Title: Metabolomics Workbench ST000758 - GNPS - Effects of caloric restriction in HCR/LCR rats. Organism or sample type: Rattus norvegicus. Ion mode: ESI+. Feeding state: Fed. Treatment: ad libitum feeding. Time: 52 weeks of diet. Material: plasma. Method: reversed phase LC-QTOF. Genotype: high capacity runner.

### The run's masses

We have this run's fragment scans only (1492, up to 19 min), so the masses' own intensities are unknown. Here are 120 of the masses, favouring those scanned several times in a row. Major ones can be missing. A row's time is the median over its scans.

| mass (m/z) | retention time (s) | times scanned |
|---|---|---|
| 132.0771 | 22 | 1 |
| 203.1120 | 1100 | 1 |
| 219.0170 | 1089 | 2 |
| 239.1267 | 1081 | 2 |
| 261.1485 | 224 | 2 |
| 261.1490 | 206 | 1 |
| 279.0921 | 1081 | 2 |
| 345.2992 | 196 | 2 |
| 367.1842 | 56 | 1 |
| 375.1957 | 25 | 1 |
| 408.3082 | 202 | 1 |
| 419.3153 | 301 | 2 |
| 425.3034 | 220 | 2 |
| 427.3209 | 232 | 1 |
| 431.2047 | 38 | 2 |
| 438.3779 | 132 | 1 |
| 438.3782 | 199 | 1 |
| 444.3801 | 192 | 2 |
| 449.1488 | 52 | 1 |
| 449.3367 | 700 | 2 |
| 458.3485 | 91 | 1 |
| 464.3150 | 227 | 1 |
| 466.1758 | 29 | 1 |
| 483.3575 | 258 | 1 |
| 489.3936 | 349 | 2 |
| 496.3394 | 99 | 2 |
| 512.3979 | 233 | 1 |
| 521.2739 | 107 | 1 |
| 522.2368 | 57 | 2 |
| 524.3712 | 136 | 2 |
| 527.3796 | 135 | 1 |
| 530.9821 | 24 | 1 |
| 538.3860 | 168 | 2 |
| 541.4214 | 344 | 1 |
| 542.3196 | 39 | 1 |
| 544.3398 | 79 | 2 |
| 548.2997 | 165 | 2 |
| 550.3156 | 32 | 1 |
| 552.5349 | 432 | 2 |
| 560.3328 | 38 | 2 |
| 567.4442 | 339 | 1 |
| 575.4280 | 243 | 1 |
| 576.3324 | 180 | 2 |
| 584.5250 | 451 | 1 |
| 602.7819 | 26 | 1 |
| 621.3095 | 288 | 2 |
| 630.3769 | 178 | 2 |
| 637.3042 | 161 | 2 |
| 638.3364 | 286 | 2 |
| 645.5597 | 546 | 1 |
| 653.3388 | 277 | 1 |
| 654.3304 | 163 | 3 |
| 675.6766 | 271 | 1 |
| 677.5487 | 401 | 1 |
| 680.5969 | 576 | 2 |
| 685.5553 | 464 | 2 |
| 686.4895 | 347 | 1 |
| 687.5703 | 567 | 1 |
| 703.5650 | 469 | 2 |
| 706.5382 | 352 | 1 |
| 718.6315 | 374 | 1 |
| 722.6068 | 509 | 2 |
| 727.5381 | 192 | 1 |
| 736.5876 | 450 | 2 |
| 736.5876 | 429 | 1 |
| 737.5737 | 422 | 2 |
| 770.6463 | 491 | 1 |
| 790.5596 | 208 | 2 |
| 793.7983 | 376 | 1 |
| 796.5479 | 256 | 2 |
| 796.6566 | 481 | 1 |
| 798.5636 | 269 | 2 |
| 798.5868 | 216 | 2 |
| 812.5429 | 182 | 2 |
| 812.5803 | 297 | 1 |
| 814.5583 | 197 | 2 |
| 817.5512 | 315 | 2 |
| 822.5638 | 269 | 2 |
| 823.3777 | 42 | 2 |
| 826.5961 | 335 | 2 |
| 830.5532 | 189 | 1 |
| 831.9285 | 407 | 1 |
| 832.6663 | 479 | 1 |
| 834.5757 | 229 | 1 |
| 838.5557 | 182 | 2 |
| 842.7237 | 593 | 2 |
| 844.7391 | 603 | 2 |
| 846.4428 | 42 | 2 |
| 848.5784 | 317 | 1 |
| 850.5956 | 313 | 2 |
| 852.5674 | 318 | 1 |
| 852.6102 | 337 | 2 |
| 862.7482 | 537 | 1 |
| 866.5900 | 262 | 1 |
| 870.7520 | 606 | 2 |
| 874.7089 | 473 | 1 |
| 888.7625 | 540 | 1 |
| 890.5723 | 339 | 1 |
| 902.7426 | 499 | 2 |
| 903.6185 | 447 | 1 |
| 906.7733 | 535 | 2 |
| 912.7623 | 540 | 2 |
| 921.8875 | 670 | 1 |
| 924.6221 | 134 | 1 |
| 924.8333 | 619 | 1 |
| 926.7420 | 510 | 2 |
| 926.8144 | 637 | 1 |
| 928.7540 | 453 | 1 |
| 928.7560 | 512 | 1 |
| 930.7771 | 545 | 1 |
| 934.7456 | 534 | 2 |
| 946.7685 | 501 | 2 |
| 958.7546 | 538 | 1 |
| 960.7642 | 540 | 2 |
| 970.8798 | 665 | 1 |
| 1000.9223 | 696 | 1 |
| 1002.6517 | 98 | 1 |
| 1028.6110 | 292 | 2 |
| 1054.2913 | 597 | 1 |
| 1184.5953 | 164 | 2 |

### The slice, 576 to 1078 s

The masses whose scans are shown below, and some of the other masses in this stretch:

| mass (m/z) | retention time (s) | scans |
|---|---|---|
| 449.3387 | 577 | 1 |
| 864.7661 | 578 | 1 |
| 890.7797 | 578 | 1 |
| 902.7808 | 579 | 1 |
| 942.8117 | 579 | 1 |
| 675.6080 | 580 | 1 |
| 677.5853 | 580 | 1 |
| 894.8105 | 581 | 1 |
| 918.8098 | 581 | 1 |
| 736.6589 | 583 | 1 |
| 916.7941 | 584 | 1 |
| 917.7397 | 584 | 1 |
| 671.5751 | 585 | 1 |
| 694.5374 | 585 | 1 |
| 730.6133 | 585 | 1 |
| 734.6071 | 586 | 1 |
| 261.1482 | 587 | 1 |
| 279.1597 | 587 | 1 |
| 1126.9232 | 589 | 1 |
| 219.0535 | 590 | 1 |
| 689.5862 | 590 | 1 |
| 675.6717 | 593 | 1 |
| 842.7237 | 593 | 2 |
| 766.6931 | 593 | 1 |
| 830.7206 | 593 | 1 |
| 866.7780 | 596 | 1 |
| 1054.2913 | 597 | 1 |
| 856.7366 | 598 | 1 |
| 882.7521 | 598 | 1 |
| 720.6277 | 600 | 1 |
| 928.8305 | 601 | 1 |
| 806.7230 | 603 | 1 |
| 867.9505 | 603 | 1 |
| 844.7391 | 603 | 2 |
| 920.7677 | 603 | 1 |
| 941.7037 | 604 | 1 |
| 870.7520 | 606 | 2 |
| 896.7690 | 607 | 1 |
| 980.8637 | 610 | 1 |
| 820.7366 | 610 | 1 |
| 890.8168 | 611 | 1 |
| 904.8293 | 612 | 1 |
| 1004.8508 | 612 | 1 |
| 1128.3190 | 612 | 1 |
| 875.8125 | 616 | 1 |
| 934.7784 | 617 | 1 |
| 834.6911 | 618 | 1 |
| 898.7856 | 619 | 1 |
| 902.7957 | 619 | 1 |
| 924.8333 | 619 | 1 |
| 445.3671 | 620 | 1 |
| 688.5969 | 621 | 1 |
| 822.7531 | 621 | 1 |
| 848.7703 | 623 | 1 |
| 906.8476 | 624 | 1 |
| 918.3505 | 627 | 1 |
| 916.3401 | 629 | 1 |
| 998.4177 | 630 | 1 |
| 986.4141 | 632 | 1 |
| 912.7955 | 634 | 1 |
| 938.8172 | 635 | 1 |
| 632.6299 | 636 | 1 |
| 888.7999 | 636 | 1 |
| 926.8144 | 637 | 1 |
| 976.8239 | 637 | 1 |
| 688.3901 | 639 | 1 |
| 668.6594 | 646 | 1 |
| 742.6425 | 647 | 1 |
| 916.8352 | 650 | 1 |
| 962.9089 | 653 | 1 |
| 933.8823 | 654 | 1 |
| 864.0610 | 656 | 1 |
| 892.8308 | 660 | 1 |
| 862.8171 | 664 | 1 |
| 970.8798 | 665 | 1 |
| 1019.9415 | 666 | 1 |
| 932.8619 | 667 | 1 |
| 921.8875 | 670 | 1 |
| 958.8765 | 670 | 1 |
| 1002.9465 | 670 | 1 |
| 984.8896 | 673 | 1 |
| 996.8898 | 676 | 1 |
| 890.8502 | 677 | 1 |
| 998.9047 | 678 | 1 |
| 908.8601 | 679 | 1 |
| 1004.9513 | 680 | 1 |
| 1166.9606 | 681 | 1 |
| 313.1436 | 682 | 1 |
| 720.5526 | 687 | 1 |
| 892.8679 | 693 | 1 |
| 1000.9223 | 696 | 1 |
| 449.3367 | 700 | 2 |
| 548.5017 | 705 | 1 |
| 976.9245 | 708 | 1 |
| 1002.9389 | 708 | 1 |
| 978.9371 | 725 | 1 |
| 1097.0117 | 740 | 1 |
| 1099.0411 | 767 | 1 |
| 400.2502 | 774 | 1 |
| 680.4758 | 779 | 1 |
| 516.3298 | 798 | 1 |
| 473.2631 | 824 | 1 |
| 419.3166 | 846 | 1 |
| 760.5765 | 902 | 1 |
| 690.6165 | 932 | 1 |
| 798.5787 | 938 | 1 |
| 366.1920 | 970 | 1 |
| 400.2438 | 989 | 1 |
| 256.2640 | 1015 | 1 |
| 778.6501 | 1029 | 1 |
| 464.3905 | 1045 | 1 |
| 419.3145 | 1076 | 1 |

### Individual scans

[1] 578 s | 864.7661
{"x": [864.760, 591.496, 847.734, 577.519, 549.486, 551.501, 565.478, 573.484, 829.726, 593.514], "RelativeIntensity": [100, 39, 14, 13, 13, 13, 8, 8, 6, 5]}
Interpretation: Best ion formula, uncertain: C53H102NO7+.
Annotated peaks: 549.486 C35H65O4+; 551.501 C35H67O4+; 577.519 C37H69O4+; 591.496 C37H67O5+; 593.514 C37H69O5+; 829.726 C53H97O6+; 847.734 C53H99O7+; 864.760 C53H102NO7+ (precursor)

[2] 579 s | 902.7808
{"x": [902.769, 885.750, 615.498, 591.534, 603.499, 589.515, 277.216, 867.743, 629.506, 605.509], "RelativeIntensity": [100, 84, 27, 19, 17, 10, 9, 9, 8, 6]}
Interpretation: Best ion formula, uncertain: C56H104NO7+.
Annotated peaks: 277.216 C18H29O2+; 591.534 C38H71O4+; 603.499 C38H67O5+; 615.498 C39H67O5+; 867.743 C56H99O6+; 885.750 C56H101O7+

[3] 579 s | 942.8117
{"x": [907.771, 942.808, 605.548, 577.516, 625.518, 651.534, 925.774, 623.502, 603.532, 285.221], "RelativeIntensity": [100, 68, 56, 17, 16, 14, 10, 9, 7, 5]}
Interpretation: Best ion formula, uncertain: C59H108NO7+. Estimated probability 0.54.
Annotated peaks: 285.221 C20H29O+; 577.516 C37H69O4+; 603.532 C39H71O4+; 605.548 C39H73O4+; 625.518 C41H69O4+; 907.771 C59H103O6+; 942.808 C59H108NO7+ (precursor)

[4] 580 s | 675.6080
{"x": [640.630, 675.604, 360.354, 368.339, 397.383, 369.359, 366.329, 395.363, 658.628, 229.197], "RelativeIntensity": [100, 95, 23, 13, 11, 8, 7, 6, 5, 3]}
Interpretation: Best ion formula, uncertain: C47H79O2+. A better scan would help confirm this.

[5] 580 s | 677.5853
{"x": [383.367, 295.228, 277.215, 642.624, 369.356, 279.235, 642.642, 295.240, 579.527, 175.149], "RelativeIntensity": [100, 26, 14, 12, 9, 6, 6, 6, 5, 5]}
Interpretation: Best ion formula, uncertain: C46H77O3+. A better scan would help confirm this. Estimated probability 0.77.
Annotated peaks: 175.149 C13H19+; 277.215 C18H29O2+; 295.228 C18H31O3+; 383.367 C28H47+

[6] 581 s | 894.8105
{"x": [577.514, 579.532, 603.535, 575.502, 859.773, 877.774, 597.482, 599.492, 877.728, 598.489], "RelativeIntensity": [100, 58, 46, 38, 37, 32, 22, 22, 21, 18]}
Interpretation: Ion formula C55H108NO7+; adduct and structure open. A better scan would help confirm this.

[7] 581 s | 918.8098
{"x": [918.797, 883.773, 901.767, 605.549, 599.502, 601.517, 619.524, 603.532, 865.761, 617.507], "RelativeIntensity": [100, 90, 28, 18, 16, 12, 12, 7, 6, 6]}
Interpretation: Best ion formula, uncertain: C57H108NO7+.
Annotated peaks: 601.517 C39H69O4+; 603.532 C39H71O4+; 605.549 C39H73O4+; 865.761 C57H101O5+; 883.773 C57H103O6+

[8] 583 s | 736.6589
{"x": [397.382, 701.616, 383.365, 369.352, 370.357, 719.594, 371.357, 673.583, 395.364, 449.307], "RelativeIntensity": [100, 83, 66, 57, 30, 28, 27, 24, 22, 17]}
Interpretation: Best ion formula, uncertain: C49H86NO3+. Estimated probability 0.59.
Annotated peaks: 369.352 C27H45+; 371.357 C26H45N+•; 383.365 C28H47+; 397.382 C29H49+

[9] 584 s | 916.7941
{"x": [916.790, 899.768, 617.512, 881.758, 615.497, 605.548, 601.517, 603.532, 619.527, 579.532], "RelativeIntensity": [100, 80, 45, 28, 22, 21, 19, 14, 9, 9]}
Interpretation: Precursor loses NH3 to 899.768, H2O + NH3 to 881.758. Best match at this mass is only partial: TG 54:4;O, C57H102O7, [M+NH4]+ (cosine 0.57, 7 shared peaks).

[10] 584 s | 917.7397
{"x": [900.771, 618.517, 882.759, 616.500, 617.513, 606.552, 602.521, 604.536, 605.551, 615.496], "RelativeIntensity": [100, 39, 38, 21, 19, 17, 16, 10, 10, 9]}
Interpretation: Best ion formula, uncertain: C59H98NO6+. The selected precursor is its M+1 isotope peak.

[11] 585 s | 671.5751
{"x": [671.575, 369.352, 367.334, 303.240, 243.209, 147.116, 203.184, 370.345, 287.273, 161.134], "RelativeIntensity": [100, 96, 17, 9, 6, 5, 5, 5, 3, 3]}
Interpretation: Tentatively the lipid CE 20:5 (C47H74O2, [M+H]+). Estimated probability 0.54.
Annotated peaks: 367.334 C27H43+; 369.352 C27H45+; 671.575 C47H75O2+ (precursor)

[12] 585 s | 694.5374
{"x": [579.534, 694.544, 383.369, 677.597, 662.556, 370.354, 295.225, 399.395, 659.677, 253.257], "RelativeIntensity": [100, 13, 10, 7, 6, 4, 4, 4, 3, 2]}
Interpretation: Best ion formula, uncertain: C37H77NO8P+. A better scan would help confirm this.

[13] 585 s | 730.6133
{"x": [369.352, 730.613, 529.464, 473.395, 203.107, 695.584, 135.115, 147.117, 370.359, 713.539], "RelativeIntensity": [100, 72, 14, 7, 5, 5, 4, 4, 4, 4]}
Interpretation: Probably CE 22:6;O, C49H76O3, as [M+NH4]+. Estimated probability 0.79.
Annotated peaks: 147.117 C11H15+; 203.107 C13H15O2+; 369.352 C27H45+; 529.464 C35H61O3+; 730.613 C49H80NO3+ (precursor)

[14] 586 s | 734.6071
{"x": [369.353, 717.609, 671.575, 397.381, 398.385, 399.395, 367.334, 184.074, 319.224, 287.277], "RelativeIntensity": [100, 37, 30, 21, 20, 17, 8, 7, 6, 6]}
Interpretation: Best ion formula, uncertain: C48H80NO4+. Estimated probability 0.68.
Annotated peaks: 367.334 C27H43+; 369.353 C27H45+; 397.381 C29H49+; 671.575 C47H75O2+; 717.609 C48H79NO3+•

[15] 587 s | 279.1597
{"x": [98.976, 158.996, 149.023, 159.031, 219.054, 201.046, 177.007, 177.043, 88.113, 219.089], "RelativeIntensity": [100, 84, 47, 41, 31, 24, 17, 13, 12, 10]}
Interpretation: Likely calcium adduct ion: CaC10H27N2O4+. Estimated probability 0.73.

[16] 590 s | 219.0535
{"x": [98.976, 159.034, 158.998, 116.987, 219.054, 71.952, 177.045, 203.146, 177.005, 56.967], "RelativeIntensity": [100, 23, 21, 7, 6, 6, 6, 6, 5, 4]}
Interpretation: Likely metal adduct ion. Estimated probability 0.60.

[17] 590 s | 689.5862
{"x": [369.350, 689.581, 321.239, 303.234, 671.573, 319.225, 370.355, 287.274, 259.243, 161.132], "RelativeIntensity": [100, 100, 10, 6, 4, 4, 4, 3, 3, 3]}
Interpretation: Formula candidates: C42H77N2O5+, score 0.08.

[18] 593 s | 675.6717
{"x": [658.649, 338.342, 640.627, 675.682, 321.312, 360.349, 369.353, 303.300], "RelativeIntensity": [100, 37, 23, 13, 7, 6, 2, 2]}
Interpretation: Precursor loses NH3 to 658.649. Formula candidates: C44H87N2O2+, score 0.35.

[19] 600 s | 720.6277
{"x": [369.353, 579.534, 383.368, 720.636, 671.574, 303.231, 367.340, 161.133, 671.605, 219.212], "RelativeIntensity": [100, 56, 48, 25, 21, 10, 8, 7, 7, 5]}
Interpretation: Best ion formula, uncertain: C48H82NO3+. Estimated probability 0.87. Likely class: Steroids and steroid derivatives. A better scan would help confirm this.
Annotated peaks: 161.133 C12H17+; 219.212 C16H27+; 303.231 C20H31O2+; 369.353 C27H45+; 383.368 C28H47+; 579.534 C40H69NO+•; 671.574 C47H75O2+; 720.636 C48H82NO3+ (precursor)

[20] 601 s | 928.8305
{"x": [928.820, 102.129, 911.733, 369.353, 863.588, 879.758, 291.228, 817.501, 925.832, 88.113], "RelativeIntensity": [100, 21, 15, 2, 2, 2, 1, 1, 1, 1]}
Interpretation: Best ion formula, uncertain: C59H110NO6+. Estimated probability 0.80.
Annotated peaks: 369.353 C27H45+

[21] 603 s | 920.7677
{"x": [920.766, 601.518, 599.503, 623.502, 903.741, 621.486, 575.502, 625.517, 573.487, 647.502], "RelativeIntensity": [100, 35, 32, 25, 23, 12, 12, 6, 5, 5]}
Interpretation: Lipid: TG 56:8 (C59H98O6, [M+NH4]+). Sum composition; the individual chains are not resolved.
Annotated peaks: 573.487 C37H65O4+; 575.502 C37H67O4+; 599.503 C39H67O4+; 601.518 C39H69O4+; 621.486 C41H65O4+; 623.502 C41H67O4+; 625.517 C41H69O4+; 647.502 C43H67O4+; 903.741 C59H99O6+; 920.766 C59H102NO6+ (precursor)

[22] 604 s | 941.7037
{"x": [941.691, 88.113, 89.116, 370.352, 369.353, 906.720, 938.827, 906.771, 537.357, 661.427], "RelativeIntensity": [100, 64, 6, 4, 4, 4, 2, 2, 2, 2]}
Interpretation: Appears at about the same time as scan 21, and the two masses fit one molecule, C59H98O6, as [M+NH4]+ there and [M+K]+ here. That would make the ion C59H98KO6+.

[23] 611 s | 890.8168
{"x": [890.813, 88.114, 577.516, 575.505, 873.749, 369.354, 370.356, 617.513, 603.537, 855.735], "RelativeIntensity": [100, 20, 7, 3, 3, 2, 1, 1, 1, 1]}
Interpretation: Ion formula C56H108NO6+; adduct and structure open. A better scan would help confirm this.

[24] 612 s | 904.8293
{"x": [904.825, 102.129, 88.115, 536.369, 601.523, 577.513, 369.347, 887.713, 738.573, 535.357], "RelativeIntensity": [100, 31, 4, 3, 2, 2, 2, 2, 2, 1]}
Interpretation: Best ion formula, uncertain: C57H110NO6+. A better scan would help confirm this. Estimated probability 0.89.

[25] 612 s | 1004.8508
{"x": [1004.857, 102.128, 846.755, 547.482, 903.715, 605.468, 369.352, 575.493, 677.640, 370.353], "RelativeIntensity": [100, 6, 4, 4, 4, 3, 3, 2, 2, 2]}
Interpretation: Low-mass fragments fit 102.128 C6H16N+.

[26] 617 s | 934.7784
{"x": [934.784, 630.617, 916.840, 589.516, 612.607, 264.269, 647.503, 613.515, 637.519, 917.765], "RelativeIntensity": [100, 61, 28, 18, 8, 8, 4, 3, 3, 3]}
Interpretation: Best ion formula, uncertain: C60H104NO6+. Estimated probability 0.89.
Annotated peaks: 264.269 C18H34N+; 612.607 C42H78NO+; 630.617 C42H80NO2+; 637.519 C42H69O4+; 647.503 C43H67O4+; 917.765 C60H101O6+; 934.784 C60H104NO6+ (precursor)

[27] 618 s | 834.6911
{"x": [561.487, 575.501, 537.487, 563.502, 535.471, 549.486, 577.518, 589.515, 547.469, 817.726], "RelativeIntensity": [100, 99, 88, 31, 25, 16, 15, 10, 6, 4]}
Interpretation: Level 4: C54H88O5 | [M+NH4]+.
Annotated peaks: 535.471 C34H63O4+; 537.487 C34H65O4+; 547.469 C35H63O4+; 549.486 C35H65O4+; 561.487 C36H65O4+; 563.502 C36H67O4+; 575.501 C37H67O4+; 577.518 C37H69O4+

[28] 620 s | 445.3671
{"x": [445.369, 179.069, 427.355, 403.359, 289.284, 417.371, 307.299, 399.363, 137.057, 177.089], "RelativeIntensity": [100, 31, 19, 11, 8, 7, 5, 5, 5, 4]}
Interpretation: Ion formula C29H49O3+; adduct and structure open.

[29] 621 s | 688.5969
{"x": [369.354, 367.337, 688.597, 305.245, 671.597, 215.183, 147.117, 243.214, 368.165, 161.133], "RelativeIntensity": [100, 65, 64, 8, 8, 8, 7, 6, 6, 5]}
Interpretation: Low-mass fragments fit 161.133 C12H17+, 147.117 C11H15+. Formula candidates: C42H78N3O4+, score 0.19.

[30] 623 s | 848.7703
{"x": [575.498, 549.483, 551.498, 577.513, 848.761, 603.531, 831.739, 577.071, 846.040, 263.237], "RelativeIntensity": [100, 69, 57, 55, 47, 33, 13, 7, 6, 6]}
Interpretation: Ion formula C53H102NO6+; adduct and structure open. A better scan would help confirm this.

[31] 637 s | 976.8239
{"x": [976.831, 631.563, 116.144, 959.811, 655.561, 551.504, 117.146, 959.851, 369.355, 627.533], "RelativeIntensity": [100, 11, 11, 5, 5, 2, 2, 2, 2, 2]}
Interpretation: Ion formula C63H110NO6+; adduct and structure open. A better scan would help confirm this. Estimated probability 0.94.
Annotated peaks: 551.504 C35H67O4+; 627.533 C41H71O4+; 631.563 C41H75O4+; 959.811 C63H107O6+; 976.831 C63H110NO6+ (precursor)

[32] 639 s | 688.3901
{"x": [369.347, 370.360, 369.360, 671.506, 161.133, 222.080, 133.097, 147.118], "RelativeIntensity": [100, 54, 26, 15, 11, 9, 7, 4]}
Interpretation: Low-mass fragments fit 161.133 C12H17+, 133.097 C5H13N2O2+.

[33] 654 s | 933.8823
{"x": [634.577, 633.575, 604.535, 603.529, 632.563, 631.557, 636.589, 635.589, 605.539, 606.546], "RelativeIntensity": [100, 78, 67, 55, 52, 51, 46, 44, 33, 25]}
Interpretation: Best ion formula, uncertain: C60H117O6+. This ion alone may not settle the call.

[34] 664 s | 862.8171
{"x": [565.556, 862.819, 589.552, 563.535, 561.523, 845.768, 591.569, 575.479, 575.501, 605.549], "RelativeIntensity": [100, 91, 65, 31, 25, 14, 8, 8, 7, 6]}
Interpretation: Best ion formula, uncertain: C55H108NO5+. This ion alone may not settle the call. Estimated probability 0.55.
Annotated peaks: 561.523 C37H69O3+; 565.556 C37H73O3+; 591.569 C39H75O3+; 605.549 C39H73O4+; 862.819 C55H108NO5+ (precursor)

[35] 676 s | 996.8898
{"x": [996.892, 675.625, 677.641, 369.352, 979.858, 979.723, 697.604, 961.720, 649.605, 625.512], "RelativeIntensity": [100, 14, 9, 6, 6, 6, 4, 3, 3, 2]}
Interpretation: Best ion formula, uncertain: C64H118NO6+.

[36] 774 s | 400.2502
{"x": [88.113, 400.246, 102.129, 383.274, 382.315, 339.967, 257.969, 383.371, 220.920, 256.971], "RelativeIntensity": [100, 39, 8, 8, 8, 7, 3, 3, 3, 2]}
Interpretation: Low-mass fragments fit 102.129 C6H16N+, 88.113 C5H14N+. Formula candidates: C21H38NO4S+, score 0.13; C24H34NO4+, score 0.08.

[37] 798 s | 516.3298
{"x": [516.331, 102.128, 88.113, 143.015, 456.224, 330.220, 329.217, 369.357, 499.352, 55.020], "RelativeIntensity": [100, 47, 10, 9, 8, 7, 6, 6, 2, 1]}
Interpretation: Low-mass fragments fit 102.128 C6H16N+, 88.113 C5H14N+.

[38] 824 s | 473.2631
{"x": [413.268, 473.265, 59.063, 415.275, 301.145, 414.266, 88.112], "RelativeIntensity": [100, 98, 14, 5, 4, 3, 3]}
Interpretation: Formula candidates: C26H37N2O6+, score 0.13.

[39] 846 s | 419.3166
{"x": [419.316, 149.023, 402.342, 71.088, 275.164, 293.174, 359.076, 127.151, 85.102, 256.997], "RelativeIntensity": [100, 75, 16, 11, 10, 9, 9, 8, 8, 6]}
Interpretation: Best ion formula, uncertain: C26H43O4+. This spectrum alone may not be enough to confirm it. Estimated probability 0.56.
Annotated peaks: 85.102 C6H13+; 149.023 C8H5O3+; 275.164 C17H23O3+; 293.174 C17H25O4+; 419.316 C26H43O4+ (precursor)
Possible structures for C26H42O4 [M+H]+ (probability): Diisononyl phthalate, CC(C)CCCCCCOC(=O)c1ccccc1C(=O)OCCCCCCC(C)C: 0.21; Bis(3,5,5-trimethylhexyl) phthalate, CC(CCOC(=O)c1ccccc1C(=O)OCCC(C)CC(C)(C)C)CC(C)(C)C: 0.05; not listed: 0.74

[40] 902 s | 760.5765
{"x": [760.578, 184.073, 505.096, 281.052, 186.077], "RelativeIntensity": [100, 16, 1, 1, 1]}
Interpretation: Probably PC 34:2, C42H80NO8P, as [M+H]+. The selected precursor is its M+2 isotope peak. Estimated probability 0.81.

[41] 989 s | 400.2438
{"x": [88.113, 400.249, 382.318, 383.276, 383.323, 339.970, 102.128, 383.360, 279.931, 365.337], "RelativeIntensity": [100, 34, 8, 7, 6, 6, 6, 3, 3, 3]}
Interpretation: Low-mass fragments fit 102.128 C6H16N+, 88.113 C5H14N+.

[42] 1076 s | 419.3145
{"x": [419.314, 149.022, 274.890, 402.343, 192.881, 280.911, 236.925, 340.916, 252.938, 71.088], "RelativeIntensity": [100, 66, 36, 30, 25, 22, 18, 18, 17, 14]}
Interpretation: Best ion formula, uncertain: C26H43O4+.

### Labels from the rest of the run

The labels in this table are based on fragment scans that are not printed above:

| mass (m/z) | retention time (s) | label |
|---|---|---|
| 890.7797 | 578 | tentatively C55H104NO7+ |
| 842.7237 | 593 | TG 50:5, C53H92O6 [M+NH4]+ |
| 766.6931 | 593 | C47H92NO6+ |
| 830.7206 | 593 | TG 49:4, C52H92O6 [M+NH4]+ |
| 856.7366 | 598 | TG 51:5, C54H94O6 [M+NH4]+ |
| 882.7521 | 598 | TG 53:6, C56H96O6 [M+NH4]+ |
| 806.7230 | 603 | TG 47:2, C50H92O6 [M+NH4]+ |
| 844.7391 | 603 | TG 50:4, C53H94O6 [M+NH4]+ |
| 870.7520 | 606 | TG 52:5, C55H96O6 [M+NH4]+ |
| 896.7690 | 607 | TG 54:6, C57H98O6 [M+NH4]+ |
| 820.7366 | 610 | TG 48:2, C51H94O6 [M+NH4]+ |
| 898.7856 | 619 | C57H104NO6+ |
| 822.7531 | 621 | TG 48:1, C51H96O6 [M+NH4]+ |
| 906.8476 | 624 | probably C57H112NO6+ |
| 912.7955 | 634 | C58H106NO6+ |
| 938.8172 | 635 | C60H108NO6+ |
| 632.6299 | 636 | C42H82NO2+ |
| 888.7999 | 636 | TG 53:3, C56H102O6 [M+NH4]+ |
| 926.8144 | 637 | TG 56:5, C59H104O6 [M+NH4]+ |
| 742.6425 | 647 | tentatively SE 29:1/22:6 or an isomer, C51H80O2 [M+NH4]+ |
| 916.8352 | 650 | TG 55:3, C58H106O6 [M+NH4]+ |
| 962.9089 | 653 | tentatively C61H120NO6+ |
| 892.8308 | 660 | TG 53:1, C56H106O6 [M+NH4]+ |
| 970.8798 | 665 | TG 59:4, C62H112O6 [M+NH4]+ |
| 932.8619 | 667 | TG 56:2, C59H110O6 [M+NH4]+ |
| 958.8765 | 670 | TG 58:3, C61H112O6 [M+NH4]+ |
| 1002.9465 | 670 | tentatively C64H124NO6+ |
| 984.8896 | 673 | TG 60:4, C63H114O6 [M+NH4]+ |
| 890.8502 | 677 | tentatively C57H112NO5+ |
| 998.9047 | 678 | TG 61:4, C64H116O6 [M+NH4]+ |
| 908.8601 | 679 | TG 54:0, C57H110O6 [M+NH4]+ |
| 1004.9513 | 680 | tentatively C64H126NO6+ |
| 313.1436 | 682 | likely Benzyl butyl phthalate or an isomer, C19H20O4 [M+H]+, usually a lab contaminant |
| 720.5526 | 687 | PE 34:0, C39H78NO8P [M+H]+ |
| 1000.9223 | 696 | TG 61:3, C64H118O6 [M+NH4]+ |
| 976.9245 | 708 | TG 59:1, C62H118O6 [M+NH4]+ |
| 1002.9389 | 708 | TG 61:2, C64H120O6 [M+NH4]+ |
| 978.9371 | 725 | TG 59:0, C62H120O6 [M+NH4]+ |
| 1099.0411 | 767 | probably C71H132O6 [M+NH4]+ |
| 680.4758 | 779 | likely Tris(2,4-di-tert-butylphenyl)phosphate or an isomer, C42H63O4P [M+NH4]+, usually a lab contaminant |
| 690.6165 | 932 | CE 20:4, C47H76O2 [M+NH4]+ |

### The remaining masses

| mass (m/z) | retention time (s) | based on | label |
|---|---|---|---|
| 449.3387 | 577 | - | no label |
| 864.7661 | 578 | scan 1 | tentatively C53H102NO7+ |
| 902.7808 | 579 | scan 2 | tentatively C56H104NO7+ |
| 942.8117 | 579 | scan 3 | tentatively C59H108NO7+ |
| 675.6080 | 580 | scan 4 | tentatively C47H79O2+ |
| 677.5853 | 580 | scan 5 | tentatively C46H77O3+ |
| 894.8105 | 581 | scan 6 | probably C55H108NO7+ |
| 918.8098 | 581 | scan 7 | tentatively C57H108NO7+ |
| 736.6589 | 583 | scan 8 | tentatively C49H86NO3+ |
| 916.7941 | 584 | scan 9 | no label |
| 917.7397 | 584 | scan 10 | perhaps an isotope peak of C59H98NO6+ |
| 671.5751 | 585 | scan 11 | tentatively CE 20:5, C47H74O2 [M+H]+ |
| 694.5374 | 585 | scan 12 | tentatively C37H77NO8P+ |
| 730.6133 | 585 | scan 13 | likely CE 22:6;O, C49H76O3 [M+NH4]+ |
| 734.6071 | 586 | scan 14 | tentatively C48H80NO4+ |
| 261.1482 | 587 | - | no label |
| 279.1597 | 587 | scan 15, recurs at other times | probably a calcium adduct ion (perhaps background, or a peak's tail) |
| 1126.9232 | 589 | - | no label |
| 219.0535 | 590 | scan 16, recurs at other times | probably a metal adduct ion (perhaps background, or a peak's tail) |
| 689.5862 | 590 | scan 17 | no label |
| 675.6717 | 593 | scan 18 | no label |
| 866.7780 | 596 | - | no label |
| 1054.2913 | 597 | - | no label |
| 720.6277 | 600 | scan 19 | tentatively C48H82NO3+ |
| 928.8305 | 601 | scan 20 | tentatively C59H110NO6+ |
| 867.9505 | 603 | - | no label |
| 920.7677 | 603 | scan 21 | TG 56:8, C59H98O6 [M+NH4]+ |
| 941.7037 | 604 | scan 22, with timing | probably [M+K]+ of the molecule that gives 920.7677 (TG 56:8) |
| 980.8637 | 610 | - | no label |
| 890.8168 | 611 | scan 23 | probably C56H108NO6+ |
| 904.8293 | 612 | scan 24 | tentatively C57H110NO6+ |
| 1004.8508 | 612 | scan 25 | no label |
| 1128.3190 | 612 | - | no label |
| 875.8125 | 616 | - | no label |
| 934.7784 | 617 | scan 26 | tentatively C60H104NO6+ |
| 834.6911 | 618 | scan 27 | probably C54H88O5 [M+NH4]+ |
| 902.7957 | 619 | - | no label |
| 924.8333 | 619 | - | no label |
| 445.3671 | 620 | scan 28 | probably C29H49O3+ |
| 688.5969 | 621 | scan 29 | no label |
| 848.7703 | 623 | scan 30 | probably C53H102NO6+ |
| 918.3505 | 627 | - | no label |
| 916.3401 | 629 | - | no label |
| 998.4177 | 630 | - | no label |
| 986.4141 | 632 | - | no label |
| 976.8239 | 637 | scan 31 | probably C63H110NO6+ |
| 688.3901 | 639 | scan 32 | no label |
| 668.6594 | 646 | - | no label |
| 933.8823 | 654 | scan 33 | tentatively C60H117O6+ |
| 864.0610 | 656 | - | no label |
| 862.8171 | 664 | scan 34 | tentatively C55H108NO5+ |
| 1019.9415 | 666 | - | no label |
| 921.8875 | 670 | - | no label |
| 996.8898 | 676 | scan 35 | tentatively C64H118NO6+ |
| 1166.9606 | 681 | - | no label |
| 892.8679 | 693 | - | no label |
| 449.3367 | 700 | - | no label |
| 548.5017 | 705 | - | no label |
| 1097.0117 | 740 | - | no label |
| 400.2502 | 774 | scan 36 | no label |
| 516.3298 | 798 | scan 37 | no label |
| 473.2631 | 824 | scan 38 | no label |
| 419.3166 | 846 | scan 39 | tentatively C26H43O4+ |
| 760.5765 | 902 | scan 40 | perhaps an isotope peak of C42H81NO8P+ |
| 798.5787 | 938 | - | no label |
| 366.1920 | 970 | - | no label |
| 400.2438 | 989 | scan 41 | no label |
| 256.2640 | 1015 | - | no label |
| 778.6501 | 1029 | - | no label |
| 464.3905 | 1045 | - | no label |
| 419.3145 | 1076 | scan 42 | tentatively C26H43O4+ |

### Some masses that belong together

- At 603 s, 2 masses probably come from one molecule, TG 56:8 (C59H98O6): 920.7677 [M+NH4]+ and 941.7037 [M+K]+.